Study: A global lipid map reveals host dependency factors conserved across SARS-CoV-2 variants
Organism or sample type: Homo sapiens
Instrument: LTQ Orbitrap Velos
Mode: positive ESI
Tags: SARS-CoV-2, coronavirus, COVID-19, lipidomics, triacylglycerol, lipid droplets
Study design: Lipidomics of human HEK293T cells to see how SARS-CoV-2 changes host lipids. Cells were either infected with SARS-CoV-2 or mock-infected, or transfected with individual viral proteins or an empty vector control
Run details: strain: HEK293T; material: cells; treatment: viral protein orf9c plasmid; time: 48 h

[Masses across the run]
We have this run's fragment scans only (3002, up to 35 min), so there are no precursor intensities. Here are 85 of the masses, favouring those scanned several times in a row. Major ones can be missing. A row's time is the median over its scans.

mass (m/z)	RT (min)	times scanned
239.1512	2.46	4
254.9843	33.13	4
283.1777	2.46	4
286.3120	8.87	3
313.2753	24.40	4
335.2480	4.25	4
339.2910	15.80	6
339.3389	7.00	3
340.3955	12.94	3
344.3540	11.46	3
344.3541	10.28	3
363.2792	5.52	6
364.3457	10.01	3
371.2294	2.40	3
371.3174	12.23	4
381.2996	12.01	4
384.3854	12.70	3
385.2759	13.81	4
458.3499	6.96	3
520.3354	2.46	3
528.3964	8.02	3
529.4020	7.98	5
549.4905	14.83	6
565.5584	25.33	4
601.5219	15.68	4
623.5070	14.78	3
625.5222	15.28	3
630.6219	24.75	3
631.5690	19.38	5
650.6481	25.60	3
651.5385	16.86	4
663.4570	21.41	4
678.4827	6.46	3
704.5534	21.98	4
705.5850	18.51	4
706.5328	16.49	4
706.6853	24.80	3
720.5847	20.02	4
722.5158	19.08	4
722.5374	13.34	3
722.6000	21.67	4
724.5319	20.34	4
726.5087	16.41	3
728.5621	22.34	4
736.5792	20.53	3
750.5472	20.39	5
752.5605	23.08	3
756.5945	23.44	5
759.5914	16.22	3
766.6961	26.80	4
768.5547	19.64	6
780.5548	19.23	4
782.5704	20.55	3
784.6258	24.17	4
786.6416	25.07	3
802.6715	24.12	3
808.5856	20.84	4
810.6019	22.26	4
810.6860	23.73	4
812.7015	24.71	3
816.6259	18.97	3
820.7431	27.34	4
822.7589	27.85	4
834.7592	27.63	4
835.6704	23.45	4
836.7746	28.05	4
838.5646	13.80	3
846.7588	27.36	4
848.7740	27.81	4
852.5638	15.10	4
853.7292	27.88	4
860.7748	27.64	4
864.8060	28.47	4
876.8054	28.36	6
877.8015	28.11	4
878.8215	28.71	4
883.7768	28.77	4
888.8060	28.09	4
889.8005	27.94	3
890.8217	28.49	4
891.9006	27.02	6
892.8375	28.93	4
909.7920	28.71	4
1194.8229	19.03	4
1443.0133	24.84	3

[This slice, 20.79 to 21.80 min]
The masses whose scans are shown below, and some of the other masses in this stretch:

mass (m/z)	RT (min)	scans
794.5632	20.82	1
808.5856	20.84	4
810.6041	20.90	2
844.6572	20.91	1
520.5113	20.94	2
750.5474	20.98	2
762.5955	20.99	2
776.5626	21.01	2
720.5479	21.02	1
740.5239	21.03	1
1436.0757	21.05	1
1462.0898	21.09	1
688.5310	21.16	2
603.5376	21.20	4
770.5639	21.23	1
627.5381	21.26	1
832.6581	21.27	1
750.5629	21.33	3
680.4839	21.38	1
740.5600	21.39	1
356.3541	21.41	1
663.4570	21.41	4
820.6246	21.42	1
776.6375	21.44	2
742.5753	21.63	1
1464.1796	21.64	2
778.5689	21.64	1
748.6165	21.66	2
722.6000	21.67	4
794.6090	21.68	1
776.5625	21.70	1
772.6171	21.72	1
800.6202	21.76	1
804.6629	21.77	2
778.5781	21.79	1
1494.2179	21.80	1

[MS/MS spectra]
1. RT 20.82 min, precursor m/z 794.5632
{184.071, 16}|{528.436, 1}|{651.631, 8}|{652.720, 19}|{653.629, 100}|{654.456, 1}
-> Tentative composition C45H79NO8P+. What was isolated is the M+2 isotope of that ion.

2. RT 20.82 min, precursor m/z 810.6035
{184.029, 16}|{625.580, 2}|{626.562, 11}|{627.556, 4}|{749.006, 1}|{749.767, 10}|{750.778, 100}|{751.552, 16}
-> The ion is C46H85NO8P+. A better scan would help confirm this. Some main peaks are unassigned, so the spectrum may be mixed.

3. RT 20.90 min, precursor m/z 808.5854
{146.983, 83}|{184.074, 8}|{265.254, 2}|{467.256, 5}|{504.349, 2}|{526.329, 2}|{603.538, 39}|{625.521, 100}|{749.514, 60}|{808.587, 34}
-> Tentative composition C44H84NNaO8P+. Confidence 0.64. Class: Glycerophospholipids.

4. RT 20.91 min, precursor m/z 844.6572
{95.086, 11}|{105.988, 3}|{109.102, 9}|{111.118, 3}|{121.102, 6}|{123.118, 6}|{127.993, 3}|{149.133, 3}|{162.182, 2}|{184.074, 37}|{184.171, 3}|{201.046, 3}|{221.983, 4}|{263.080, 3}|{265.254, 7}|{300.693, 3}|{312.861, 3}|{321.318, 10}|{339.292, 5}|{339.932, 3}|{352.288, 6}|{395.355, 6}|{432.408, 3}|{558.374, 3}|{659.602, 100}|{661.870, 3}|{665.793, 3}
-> Small ions: 123.118 C9H15+, 109.102 C8H13+, 95.086 C7H11+.

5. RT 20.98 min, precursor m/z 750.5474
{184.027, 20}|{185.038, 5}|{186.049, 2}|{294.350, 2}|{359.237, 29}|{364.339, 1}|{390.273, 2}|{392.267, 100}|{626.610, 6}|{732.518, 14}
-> Tentative composition C43H77NO7P+.

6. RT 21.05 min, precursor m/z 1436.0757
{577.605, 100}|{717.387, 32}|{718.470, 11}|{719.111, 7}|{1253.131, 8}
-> Tentative composition C78H153N2O16P2+. Another ion of the same compound would help confirm this. Some main peaks are unassigned, so the spectrum may be mixed.

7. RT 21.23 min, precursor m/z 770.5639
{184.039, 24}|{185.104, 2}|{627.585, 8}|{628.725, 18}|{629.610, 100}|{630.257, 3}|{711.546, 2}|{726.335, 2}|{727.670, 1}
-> Tentative composition C43H79NO8P+. What was isolated is the M+2 isotope of that ion.

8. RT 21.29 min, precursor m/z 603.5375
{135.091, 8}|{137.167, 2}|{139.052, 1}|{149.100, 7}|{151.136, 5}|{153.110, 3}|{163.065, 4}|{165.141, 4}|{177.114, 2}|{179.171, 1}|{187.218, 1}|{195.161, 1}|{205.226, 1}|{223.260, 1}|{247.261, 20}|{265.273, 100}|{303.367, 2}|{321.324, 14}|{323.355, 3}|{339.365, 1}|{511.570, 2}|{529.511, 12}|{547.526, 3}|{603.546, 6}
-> Tentative composition C39H71O4+. A better scan would help confirm this. Some main peaks are unassigned, so the spectrum may be mixed.

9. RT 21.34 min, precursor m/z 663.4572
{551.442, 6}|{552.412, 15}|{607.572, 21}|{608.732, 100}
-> The ion is C42H64O4P+. A better scan would help confirm this. Some main peaks are unassigned, so the spectrum may be mixed.

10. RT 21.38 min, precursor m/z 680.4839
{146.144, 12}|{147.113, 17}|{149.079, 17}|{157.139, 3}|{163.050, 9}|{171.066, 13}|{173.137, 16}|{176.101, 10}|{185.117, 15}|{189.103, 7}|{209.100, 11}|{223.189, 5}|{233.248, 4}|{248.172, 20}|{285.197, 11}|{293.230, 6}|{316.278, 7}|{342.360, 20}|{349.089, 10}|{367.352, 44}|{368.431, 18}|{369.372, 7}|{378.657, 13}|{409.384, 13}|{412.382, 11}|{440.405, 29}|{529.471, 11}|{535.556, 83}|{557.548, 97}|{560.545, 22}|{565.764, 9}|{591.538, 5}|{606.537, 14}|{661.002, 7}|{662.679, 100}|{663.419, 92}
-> Tentative composition C42H67NO4P+. Another ion of the same compound would help confirm this. Some main peaks are unassigned, so the spectrum may be mixed.

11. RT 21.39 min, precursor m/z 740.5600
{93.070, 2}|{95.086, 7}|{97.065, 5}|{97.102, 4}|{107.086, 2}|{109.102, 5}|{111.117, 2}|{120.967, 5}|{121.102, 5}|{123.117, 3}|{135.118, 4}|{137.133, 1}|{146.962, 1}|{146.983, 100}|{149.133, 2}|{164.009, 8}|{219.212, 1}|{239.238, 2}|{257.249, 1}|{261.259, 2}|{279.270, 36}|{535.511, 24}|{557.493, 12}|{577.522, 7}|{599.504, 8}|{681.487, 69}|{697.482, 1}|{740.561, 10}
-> Likely formula C40H80NO7P ([M+Na]+, ion C40H80NNaO7P+). Confidence 0.88.

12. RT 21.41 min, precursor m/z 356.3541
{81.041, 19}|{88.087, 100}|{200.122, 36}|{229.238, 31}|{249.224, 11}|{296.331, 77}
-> Tentative composition C22H46NO2+.

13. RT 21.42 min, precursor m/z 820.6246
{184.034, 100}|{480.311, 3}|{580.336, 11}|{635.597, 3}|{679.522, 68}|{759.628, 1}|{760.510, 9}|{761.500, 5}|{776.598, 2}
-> Tentative composition C48H87NO7P+. A better scan would help confirm this. Some main peaks are unassigned, so the spectrum may be mixed.

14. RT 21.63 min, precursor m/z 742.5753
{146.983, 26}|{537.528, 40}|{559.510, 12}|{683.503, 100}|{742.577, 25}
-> Likely formula C40H82NO7P ([M+Na]+, ion C40H82NNaO7P+). Confidence 0.95.

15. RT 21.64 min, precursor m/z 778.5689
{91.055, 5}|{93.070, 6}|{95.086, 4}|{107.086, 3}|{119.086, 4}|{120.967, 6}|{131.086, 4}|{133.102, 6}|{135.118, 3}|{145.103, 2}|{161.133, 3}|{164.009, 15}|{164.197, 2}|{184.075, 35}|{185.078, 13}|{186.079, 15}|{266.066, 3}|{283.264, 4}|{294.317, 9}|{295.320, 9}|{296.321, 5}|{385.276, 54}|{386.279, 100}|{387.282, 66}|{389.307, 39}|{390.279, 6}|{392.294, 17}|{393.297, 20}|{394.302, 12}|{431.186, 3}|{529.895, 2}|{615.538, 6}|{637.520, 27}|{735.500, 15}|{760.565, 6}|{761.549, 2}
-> Tentative composition C45H79NO7P+. What was isolated is the M+2 isotope of that ion.

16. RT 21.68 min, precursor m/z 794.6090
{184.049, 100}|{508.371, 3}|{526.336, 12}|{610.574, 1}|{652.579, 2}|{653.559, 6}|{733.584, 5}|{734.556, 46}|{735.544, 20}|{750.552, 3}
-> Tentative composition C46H85NO7P+. A better scan would help confirm this.

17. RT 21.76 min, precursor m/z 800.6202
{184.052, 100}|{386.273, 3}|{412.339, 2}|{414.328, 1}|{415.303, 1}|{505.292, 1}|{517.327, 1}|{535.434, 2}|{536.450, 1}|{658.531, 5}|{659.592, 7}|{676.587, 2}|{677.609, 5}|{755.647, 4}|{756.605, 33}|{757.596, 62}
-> Tentative composition C45H87NO8P+. A better scan would help confirm this.

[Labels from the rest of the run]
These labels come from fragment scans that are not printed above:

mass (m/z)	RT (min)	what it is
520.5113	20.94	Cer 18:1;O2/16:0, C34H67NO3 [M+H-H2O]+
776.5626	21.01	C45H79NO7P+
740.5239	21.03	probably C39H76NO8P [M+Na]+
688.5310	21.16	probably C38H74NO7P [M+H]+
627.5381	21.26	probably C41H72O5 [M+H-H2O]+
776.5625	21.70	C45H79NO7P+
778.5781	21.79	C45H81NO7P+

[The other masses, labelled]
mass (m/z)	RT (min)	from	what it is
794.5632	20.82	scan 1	perhaps an isotope peak of C45H79NO8P+
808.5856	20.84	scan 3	tentatively C44H84NNaO8P+
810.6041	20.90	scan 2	probably C46H85NO8P+ (the spectrum may be mixed)
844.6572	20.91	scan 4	unknown
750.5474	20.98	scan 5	tentatively C43H77NO7P+
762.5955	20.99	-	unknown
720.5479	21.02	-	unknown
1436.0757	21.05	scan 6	tentatively C78H153N2O16P2+ (the spectrum may be mixed)
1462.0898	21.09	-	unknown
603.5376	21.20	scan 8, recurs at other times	tentatively C39H71O4+ (the spectrum may be mixed) (perhaps background, or a peak's tail)
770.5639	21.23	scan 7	perhaps an isotope peak of C43H79NO8P+
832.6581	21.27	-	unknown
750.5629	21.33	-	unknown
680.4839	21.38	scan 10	tentatively C42H67NO4P+ (the spectrum may be mixed)
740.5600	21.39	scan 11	probably C40H80NO7P [M+Na]+
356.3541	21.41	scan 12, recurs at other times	tentatively C22H46NO2+ (perhaps background, or a peak's tail)
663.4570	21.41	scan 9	probably C42H64O4P+ (the spectrum may be mixed)
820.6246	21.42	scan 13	tentatively C48H87NO7P+ (the spectrum may be mixed)
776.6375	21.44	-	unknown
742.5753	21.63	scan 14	probably C40H82NO7P [M+Na]+
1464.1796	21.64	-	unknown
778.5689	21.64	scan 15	perhaps an isotope peak of C45H79NO7P+
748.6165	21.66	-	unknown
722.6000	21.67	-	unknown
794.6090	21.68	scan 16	tentatively C46H85NO7P+
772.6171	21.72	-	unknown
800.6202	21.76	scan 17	tentatively C45H87NO8P+
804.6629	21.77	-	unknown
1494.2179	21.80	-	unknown